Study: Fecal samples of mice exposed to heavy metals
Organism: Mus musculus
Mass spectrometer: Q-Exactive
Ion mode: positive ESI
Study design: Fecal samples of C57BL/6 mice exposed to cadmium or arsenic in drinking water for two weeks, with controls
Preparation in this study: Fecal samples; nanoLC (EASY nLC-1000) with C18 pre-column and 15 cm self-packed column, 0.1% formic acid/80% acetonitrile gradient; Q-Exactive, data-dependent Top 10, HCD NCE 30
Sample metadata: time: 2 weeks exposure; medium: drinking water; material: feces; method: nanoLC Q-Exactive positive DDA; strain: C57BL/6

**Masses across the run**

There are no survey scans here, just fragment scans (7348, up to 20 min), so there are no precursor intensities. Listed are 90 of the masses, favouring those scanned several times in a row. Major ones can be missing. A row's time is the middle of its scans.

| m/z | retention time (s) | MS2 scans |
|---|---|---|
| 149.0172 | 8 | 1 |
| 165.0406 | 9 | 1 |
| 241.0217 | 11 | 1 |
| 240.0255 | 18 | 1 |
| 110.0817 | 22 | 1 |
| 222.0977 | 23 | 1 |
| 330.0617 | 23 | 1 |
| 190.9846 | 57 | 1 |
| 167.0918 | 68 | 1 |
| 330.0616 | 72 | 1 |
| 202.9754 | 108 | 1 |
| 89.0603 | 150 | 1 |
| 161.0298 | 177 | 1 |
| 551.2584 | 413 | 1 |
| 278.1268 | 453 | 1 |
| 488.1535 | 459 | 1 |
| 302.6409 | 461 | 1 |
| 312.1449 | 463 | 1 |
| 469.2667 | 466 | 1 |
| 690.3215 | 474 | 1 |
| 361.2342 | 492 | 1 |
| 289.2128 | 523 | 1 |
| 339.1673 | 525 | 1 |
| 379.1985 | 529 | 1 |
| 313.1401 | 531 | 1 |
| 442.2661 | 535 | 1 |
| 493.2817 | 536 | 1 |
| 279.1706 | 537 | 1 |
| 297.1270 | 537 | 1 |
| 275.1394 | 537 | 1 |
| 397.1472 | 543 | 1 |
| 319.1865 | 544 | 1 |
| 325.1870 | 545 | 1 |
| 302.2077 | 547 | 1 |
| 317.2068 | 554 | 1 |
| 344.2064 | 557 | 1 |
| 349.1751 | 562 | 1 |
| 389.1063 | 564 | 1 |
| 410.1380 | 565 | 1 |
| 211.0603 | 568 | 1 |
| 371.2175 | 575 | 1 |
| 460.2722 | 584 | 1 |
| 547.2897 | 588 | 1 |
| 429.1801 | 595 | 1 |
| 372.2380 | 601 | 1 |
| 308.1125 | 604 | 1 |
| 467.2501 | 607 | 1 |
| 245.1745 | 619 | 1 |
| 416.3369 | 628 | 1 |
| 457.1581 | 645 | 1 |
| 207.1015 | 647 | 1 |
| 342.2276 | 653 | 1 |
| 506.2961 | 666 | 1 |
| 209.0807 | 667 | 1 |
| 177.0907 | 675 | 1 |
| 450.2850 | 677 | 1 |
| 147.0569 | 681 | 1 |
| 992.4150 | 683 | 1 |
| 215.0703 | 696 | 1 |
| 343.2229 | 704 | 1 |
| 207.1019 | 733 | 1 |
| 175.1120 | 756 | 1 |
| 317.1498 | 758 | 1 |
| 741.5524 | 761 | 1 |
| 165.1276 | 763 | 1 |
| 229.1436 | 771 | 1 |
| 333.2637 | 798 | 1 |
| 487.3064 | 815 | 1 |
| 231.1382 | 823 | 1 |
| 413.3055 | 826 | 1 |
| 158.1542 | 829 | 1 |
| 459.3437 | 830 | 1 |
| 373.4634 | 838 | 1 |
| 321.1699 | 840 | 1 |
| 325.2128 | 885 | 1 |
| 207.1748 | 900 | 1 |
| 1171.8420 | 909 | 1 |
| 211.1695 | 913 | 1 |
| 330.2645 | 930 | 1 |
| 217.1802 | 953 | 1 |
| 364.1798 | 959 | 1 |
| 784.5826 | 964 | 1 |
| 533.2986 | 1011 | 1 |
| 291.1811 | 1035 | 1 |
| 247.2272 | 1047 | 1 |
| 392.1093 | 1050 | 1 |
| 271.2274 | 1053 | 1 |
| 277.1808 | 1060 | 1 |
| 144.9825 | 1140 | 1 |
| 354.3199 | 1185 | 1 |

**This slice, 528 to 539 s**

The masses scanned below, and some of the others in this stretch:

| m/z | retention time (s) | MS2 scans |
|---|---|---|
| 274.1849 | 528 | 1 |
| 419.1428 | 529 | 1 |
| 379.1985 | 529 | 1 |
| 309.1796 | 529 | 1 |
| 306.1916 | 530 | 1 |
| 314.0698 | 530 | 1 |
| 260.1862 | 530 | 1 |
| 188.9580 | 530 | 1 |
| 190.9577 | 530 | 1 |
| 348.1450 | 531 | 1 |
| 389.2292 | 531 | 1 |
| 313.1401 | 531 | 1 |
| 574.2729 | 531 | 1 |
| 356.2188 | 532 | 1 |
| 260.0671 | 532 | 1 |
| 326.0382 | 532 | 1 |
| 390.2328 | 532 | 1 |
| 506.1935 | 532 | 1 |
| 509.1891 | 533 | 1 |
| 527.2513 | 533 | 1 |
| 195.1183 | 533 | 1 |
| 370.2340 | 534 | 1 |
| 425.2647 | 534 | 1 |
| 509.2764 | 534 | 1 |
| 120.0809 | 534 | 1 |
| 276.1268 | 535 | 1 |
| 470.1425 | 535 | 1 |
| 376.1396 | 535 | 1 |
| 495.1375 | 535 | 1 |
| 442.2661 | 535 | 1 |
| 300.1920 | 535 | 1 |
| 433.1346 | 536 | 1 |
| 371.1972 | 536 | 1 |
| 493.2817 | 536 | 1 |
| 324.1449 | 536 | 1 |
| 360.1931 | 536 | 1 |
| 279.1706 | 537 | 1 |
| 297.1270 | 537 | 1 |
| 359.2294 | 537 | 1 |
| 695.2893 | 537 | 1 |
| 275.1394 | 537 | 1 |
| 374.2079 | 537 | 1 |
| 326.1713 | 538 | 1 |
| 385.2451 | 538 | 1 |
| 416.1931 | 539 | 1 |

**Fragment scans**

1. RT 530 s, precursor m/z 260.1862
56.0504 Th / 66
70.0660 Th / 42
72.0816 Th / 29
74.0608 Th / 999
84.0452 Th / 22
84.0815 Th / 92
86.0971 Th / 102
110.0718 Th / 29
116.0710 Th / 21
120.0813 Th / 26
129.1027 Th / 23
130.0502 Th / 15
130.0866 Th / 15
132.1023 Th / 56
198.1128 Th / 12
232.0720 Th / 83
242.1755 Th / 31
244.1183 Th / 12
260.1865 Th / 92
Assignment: The ion is C13H26NO4+. Class: Carboxylic acids and derivatives.
Peak formulas, by exact mass:
56.0504 C3H6N+
70.0660 C4H8N+
74.0608 C3H8NO+
84.0815 C5H10N+
86.0971 C5H12N+
132.1023 C6H14NO2+
260.1865 C13H26NO4+ (precursor)

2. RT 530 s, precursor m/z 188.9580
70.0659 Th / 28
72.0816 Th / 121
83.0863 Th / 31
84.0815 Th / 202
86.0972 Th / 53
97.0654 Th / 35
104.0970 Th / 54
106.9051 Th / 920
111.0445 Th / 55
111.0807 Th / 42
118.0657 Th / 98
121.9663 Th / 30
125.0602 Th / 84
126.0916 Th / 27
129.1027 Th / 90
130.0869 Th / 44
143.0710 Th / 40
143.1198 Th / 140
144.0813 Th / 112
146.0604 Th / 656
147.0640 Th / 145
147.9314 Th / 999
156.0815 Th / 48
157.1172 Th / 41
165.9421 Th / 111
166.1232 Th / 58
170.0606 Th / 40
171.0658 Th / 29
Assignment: Not annotated.

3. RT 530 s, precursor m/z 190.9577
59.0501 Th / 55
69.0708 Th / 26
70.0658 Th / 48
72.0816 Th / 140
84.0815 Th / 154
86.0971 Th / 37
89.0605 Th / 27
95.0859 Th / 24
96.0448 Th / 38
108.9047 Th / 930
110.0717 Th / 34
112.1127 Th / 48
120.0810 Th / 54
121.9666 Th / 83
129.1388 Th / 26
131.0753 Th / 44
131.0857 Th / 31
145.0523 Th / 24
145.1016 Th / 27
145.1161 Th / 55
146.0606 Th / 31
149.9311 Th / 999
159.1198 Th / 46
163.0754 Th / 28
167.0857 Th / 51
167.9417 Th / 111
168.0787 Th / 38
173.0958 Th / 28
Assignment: No annotation.

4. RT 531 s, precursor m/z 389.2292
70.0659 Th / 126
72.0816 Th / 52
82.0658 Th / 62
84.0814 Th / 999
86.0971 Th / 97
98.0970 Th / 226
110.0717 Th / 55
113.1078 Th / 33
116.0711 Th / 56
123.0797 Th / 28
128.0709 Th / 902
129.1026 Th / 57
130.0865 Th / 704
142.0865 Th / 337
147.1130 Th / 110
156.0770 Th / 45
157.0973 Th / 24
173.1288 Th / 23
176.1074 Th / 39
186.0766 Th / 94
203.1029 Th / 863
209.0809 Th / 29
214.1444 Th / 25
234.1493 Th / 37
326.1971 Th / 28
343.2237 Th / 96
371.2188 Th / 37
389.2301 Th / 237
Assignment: C18H33N2O7+; most likely C18H32N2O7 as [M+H]+. No structure assigned. Class: Carboxylic acids and derivatives.
Peak formulas, by exact mass:
70.0659 C4H8N+
72.0816 C4H10N+
82.0658 C5H8N+
84.0814 C5H10N+
86.0971 C5H12N+
98.0970 C6H12N+
116.0711 C5H10NO2+
128.0709 C6H10NO2+
129.1026 C6H13N2O+
130.0865 C6H12NO2+
142.0865 C7H12NO2+
147.1130 C6H15N2O2+
186.0766 C8H12NO4+
203.1029 C8H15N2O4+
343.2237 C17H31N2O5+ (loss of CH2O2)
389.2301 C18H33N2O7+ (precursor)

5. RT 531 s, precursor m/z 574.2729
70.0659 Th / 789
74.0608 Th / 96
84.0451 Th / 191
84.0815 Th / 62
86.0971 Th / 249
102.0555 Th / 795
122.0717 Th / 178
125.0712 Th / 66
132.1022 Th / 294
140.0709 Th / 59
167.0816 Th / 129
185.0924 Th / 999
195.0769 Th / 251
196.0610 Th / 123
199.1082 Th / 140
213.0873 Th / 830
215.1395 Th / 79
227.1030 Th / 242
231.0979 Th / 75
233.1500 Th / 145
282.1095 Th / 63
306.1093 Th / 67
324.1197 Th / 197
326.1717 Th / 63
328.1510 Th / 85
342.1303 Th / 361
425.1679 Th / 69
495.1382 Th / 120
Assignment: C24H40N5O11+; most likely C24H39N5O11 as [M+H]+. No structure assigned. Class: Polypeptides.
Peak formulas, by exact mass:
70.0659 C4H8N+
74.0608 C3H8NO+
84.0451 C4H6NO+
84.0815 C5H10N+
86.0971 C5H12N+
102.0555 C4H8NO2+
122.0717 C6H8N3+
125.0712 C6H9N2O+
132.1022 C6H14NO2+
140.0709 C7H10NO2+
167.0816 C8H11N2O2+
185.0924 C8H13N2O3+
195.0769 C9H11N2O3+
196.0610 C9H10NO4+
199.1082 C9H15N2O3+
213.0873 C9H13N2O4+
215.1395 C10H19N2O3+
227.1030 C10H15N2O4+
231.0979 C9H15N2O5+
233.1500 C10H21N2O4+
282.1095 C12H16N3O5+
306.1093 C14H16N3O5+
324.1197 C14H18N3O6+
326.1717 C15H24N3O5+
328.1510 C14H22N3O6+
342.1303 C14H20N3O7+
425.1679 C18H25N4O8+

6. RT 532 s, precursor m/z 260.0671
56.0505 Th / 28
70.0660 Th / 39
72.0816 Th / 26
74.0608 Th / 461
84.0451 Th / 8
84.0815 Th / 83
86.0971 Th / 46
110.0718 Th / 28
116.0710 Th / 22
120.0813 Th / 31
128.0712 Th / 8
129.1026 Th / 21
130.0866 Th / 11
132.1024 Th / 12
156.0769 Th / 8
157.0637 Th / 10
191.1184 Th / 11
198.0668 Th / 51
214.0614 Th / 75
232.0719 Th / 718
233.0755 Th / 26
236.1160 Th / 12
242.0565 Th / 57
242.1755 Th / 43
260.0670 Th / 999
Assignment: C12H10N3O4+; most likely C12H9N3O4 as [M+H]+. No structure assigned.
Peak formulas, by exact mass:
198.0668 C11H8N3O+ (loss of CH2O3)
214.0614 C11H8N3O2+ (loss of CH2O2)
232.0719 C11H10N3O3+ (loss of CO)
242.0565 C12H8N3O3+ (loss of H2O)
260.0670 C12H10N3O4+ (precursor)

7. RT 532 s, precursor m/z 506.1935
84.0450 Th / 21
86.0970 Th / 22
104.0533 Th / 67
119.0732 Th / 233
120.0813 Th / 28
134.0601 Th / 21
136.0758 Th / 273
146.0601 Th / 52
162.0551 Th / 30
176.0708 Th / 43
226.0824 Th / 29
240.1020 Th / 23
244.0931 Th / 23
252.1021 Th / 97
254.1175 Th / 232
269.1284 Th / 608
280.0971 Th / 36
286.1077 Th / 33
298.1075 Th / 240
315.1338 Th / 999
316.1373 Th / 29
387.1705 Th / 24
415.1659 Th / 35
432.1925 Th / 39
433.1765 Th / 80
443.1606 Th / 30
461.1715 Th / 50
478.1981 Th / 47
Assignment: C27H28N3O7+; most likely C27H27N3O7 as [M+H]+. No structure assigned. Class: Carboxylic acids and derivatives.
Peak formulas, by exact mass:
119.0732 C8H9N+•
136.0758 C8H10NO+
146.0601 C9H8NO+
176.0708 C10H10NO2+
252.1021 C16H14NO2+
254.1175 C16H16NO2+
269.1284 C16H17N2O2+
298.1075 C17H16NO4+
315.1338 C17H19N2O4+
433.1765 C25H25N2O5+ (loss of C2H3NO2)
461.1715 C26H25N2O6+ (loss of CH3NO)
478.1981 C26H28N3O6+ (loss of CO)
Candidates for C27H27N3O7 [M+H]+, with the chance of each:
NC1Cc2ccc(O)c(c2)Oc2ccc(cc2)CC(C(=O)O)NC(=O)C(Cc2ccc(O)cc2)NC1=O (in silico), p=0.14
NC1Cc2ccc(cc2)Oc2cc(ccc2O)CC(C(=O)O)N=C(O)C(Cc2ccc(O)cc2)N=C1O (in silico), p=0.03
not listed, p=0.83

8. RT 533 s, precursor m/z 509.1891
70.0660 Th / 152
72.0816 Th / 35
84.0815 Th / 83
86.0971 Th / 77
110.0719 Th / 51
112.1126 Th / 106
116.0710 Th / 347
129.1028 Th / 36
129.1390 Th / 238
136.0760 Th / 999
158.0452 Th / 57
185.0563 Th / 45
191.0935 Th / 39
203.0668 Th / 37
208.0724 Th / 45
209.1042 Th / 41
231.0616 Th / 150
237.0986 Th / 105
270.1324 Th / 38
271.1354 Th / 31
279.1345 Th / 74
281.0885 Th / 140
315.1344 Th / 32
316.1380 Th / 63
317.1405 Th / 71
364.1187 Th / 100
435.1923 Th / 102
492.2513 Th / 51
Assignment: C22H29N4O10+; most likely C22H28N4O10 as [M+H]+. No structure assigned.
Peak formulas, by exact mass:
70.0660 C4H8N+
84.0815 C5H10N+
86.0971 C5H12N+
110.0719 C5H8N3+
112.1126 C7H14N+
116.0710 C5H10NO2+
129.1390 C7H17N2+
136.0760 C8H10NO+
158.0452 C6H8NO4+
185.0563 C7H9N2O4+
208.0724 C9H10N3O3+
209.1042 C9H13N4O2+
231.0616 C8H11N2O6+
279.1345 C14H19N2O4+
364.1187 C21H18NO5+
Candidates for C22H28N4O10 [M+H]+, with the chance of each:
NC(CC(=O)O)C(=O)NC(CC(=O)O)C(=O)NC(Cc1ccc(O)cc1)C(=O)N1CCCC1C(=O)O (in silico), p=0.22
not listed, p=0.78

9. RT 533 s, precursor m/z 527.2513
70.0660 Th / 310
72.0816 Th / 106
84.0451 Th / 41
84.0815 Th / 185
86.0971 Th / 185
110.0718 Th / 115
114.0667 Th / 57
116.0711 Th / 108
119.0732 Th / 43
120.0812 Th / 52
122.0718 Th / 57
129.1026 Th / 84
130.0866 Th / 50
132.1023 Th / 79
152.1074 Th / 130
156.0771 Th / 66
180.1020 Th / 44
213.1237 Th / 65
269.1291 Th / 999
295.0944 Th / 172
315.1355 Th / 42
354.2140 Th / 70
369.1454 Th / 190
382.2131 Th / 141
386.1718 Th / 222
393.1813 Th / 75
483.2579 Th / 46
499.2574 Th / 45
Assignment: C27H35N4O7+; most likely C27H34N4O7 as [M+H]+. No structure assigned. Class: Carboxylic acids and derivatives.
Peak formulas, by exact mass:
70.0660 C4H8N+
72.0816 C4H10N+
84.0451 C4H6NO+
84.0815 C5H10N+
86.0971 C5H12N+
110.0718 C5H8N3+
114.0667 C4H8N3O+
116.0711 C5H10NO2+
120.0812 C8H10N+
122.0718 C6H8N3+
129.1026 C6H13N2O+
130.0866 C6H12NO2+
132.1023 C6H14NO2+
152.1074 C9H14NO+
156.0771 C6H10N3O2+
180.1020 C10H14NO2+
213.1237 C10H17N2O3+
269.1291 C16H17N2O2+
295.0944 C13H15N2O6+
315.1355 C17H19N2O4+
369.1454 C20H21N2O5+
382.2131 C22H28N3O3+
386.1718 C20H24N3O5+
393.1813 C23H25N2O4+
499.2574 C26H35N4O6+ (loss of CO)

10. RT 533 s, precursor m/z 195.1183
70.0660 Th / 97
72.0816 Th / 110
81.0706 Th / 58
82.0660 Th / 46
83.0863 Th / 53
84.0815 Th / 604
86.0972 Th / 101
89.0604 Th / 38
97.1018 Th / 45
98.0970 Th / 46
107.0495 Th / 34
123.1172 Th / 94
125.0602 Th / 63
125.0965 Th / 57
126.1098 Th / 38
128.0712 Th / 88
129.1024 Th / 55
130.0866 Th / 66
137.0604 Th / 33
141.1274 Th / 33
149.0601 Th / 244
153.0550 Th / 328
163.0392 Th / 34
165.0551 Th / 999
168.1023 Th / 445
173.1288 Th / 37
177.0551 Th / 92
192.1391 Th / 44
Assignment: Low-mass fragments fit 86.0972 C5H12N+, 72.0816 C4H10N+.

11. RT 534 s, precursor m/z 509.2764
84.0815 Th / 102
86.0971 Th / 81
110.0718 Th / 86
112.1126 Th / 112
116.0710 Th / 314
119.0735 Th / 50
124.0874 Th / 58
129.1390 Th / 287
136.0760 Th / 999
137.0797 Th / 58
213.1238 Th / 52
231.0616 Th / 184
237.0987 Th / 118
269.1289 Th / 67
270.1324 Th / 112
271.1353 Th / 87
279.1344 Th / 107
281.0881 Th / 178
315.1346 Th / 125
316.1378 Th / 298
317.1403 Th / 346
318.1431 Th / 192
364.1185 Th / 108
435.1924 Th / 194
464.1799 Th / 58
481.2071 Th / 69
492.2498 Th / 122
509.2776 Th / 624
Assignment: Ion formula probably C28H37N4O5+.
Peak formulas, by exact mass:
84.0815 C5H10N+
86.0971 C5H12N+
110.0718 C5H8N3+
112.1126 C7H14N+
116.0710 C5H10NO2+
124.0874 C6H10N3+
129.1390 C7H17N2+
136.0760 C8H10NO+
213.1238 C10H17N2O3+
237.0987 C10H13N4O3+
269.1289 C16H17N2O2+
270.1324 C11H18N4O4+•
271.1353 C17H19O3+
279.1344 C14H19N2O4+
281.0881 C11H13N4O5+
315.1346 C17H19N2O4+
318.1431 C25H18+•
364.1185 C21H18NO5+
435.1924 C25H27N2O5+ (loss of C3H10N2)
492.2498 C28H34N3O5+ (loss of NH3)
509.2776 C28H37N4O5+ (precursor)

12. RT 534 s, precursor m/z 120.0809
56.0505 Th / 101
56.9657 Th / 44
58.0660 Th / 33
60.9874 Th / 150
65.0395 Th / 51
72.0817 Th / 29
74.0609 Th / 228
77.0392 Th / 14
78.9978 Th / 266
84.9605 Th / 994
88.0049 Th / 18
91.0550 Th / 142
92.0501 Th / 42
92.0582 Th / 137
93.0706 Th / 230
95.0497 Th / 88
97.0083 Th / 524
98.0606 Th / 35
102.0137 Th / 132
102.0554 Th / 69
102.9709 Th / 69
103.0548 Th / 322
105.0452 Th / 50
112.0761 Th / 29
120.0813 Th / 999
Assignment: The ion is C8H10N+. May be an in-source fragment.

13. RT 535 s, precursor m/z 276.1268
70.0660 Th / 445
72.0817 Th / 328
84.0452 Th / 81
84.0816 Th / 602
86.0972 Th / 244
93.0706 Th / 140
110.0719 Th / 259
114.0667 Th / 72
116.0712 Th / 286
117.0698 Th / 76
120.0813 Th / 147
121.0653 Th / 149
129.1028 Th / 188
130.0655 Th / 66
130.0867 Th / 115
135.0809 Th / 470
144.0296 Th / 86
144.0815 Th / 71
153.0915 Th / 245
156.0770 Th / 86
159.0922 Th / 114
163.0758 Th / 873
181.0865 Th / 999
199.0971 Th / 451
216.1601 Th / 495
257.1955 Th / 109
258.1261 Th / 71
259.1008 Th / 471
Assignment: The ion is C12H22NO4S+.
Peak formulas, by exact mass:
93.0706 C7H9+
117.0698 C9H9+
121.0653 C8H9O+
135.0809 C9H11O+
153.0915 C9H13O2+
163.0758 C10H11O2+
181.0865 C10H13O3+
199.0971 C10H15O4+ (loss of C2H7NS)
216.1601 C11H22NO3+ (loss of COS)
259.1008 C12H19O4S+ (loss of NH3)

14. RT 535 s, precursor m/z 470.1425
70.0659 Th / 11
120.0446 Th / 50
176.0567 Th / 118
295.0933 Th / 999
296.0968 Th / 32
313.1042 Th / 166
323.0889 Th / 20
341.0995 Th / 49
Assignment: C20H20N7O7+; most likely C20H19N7O7 as [M+H]+. No structure assigned. Class: Carboxylic acids and derivatives.
Peak formulas, by exact mass:
120.0446 C7H6NO+
295.0933 C13H15N2O6+
341.0995 C15H13N6O4+
Candidates for C20H19N7O7 [M+H]+, with the chance of each:
N=c1nc(O)c2nc(CN(C=O)c3ccc(C(=O)NC(CCC(=O)O)C(=O)O)cc3)cnc2[nH]1, p=0.45
not listed, p=0.55

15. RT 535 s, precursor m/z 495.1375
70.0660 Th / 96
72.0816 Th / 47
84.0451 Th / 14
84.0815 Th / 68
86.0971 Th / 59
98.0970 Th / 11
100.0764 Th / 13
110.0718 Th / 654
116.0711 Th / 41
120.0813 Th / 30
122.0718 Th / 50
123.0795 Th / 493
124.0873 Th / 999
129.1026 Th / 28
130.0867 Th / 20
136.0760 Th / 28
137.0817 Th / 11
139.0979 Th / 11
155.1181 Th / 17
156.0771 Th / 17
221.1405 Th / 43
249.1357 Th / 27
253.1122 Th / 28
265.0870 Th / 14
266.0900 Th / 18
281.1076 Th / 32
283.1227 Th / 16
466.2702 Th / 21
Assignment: Low-mass fragments fit 124.0873 C6H10N3+, 86.0971 C5H12N+, 84.0815 C5H10N+, 70.0660 C4H8N+.

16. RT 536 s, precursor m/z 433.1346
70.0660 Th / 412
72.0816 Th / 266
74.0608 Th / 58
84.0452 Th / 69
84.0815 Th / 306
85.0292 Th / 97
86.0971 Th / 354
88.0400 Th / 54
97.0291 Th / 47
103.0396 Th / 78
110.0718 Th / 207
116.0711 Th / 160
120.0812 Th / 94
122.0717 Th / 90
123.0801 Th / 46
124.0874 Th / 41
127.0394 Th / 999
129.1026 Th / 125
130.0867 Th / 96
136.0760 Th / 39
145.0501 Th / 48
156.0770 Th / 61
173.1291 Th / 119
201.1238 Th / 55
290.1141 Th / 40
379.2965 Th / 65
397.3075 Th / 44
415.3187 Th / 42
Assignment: Low-mass fragments fit 156.0770 C6H10N3O2+, 122.0717 C6H8N3+, 120.0812 C8H10N+, 116.0711 C5H10NO2+, 103.0396 C4H7O3+, 88.0400 C3H6NO2+, 86.0971 C5H12N+, 85.0292 C4H5O2+, 84.0815 C5H10N+, 84.0452 C4H6NO+, 74.0608 C3H8NO+, 72.0816 C4H10N+, 70.0660 C4H8N+. Commonly read as 86.0971 (leucine or isoleucine immonium), 84.0815 (lysine or pipecolate immonium), 70.0660 (proline immonium), though other structures fit.

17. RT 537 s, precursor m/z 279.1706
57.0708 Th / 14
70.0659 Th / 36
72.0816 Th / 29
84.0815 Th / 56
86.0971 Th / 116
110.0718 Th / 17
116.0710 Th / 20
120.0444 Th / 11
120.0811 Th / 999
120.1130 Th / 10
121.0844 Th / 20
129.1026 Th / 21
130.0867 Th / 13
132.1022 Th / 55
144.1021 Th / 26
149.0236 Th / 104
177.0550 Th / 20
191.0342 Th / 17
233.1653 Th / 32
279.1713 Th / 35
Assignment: [M+H]+ of C15H22N2O3; a weak lead is H-Leu-Phe-OH, CC(C)CC(N)C(=O)NC(Cc1ccccc1)C(=O)O or something close to it. Class: Carboxylic acids and derivatives.
Peak formulas, by exact mass:
84.0815 C5H10N+
86.0971 C5H12N+
120.0811 C8H10N+
132.1022 C6H14NO2+
149.0236 C8H5O3+
279.1713 C15H23N2O3+ (precursor)
Candidates for C15H22N2O3 [M+H]+, with the chance of each:
H-Leu-Phe-OH, CC(C)CC(N)C(=O)NC(Cc1ccccc1)C(=O)O, p=0.30
Phenylalanylisoleucine, CCC(C)C(NC(=O)C(N)Cc1ccccc1)C(=O)O, p=0.11
H-Ile-Phe, CCC(C)C(N)C(=O)NC(Cc1ccccc1)C(=O)O, p=0.08
H-Phe-Leu-OH, CC(C)CC(NC(=O)C(N)Cc1ccccc1)C(=O)O, p=0.03
not listed, p=0.48

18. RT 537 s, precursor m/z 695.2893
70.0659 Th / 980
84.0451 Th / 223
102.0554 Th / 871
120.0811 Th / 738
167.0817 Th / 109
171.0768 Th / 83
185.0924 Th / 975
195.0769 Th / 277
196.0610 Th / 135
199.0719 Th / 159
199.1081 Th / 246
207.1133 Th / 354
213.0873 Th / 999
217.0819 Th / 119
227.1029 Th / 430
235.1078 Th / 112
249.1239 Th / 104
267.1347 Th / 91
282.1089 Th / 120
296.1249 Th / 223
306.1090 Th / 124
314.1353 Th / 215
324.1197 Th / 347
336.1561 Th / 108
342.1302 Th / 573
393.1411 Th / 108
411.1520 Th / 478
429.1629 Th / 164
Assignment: C30H43N6O13+; most likely C30H42N6O13 as [M+H]+. No structure assigned. Class: Polypeptides.
Peak formulas, by exact mass:
70.0659 C4H8N+
84.0451 C4H6NO+
102.0554 C4H8NO2+
120.0811 C8H10N+
167.0817 C8H11N2O2+
171.0768 C7H11N2O3+
185.0924 C8H13N2O3+
195.0769 C9H11N2O3+
196.0610 C9H10NO4+
199.0719 C8H11N2O4+
199.1081 C9H15N2O3+
207.1133 C11H15N2O2+
213.0873 C9H13N2O4+
217.0819 C8H13N2O5+
227.1029 C10H15N2O4+
235.1078 C12H15N2O3+
249.1239 C13H17N2O3+
267.1347 C13H19N2O4+
282.1089 C12H16N3O5+
296.1249 C13H18N3O5+
306.1090 C14H16N3O5+
314.1353 C13H20N3O6+
324.1197 C14H18N3O6+
336.1561 C16H22N3O5+
Candidates for C30H42N6O13 [M+H]+, with the chance of each:
CC(O)C(NC(=O)C(Cc1ccccc1)NC(=O)C(CO)NC(=O)C(CCC(=O)O)NC(=O)C1CCCN1C(=O)C(N)CC(=O)O)C(=O)O (in silico), p=0.11
not listed, p=0.89

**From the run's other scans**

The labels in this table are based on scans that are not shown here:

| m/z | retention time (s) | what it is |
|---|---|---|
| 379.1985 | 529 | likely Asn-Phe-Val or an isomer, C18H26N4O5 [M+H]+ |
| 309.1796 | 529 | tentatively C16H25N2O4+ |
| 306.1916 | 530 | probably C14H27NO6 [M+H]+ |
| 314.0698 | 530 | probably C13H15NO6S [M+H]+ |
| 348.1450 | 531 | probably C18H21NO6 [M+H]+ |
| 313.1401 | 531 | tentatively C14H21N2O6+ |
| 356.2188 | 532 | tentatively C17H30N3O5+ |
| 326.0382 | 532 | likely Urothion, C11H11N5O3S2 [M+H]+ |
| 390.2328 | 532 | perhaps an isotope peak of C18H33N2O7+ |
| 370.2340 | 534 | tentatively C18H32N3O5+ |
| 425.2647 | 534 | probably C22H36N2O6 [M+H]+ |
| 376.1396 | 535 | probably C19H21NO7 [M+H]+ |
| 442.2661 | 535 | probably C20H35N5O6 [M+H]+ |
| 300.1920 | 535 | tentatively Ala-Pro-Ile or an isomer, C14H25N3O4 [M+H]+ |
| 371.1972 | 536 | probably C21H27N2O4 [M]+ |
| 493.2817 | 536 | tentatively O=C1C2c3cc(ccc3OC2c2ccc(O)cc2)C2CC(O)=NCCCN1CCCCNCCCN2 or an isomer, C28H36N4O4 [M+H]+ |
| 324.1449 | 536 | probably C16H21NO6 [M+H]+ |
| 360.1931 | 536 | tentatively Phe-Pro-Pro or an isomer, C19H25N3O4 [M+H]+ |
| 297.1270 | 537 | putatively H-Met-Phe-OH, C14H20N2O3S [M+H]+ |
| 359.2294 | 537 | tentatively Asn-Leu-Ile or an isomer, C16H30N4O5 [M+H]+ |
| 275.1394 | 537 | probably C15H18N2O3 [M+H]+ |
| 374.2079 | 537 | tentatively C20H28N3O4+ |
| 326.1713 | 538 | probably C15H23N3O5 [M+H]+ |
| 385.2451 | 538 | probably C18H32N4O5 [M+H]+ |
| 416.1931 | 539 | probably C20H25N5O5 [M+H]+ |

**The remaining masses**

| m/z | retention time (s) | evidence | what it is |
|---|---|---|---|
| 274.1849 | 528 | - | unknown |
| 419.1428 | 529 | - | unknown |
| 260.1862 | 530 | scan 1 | C13H26NO4+ |
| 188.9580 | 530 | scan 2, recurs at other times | unknown (perhaps background, or a peak's tail) |
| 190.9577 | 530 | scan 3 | unknown |
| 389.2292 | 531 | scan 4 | probably C18H32N2O7 [M+H]+ |
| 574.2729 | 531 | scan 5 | probably C24H39N5O11 [M+H]+ |
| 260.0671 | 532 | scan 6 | probably C12H9N3O4 [M+H]+ |
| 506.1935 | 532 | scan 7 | probably C27H27N3O7 [M+H]+ |
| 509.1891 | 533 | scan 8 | probably C22H28N4O10 [M+H]+ |
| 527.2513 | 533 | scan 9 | probably C27H34N4O7 [M+H]+ |
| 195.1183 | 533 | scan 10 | unknown |
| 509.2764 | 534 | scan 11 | tentatively C28H37N4O5+ |
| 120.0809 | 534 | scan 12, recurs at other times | probably C8H10N+ (perhaps background, or a peak's tail) |
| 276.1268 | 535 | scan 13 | C12H22NO4S+ |
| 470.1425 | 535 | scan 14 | probably C20H19N7O7 [M+H]+ |
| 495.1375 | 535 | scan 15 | unknown |
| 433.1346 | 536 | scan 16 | unknown |
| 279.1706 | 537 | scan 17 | tentatively H-Leu-Phe-OH or an isomer, C15H22N2O3 [M+H]+ |
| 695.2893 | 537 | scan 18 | probably C30H42N6O13 [M+H]+ |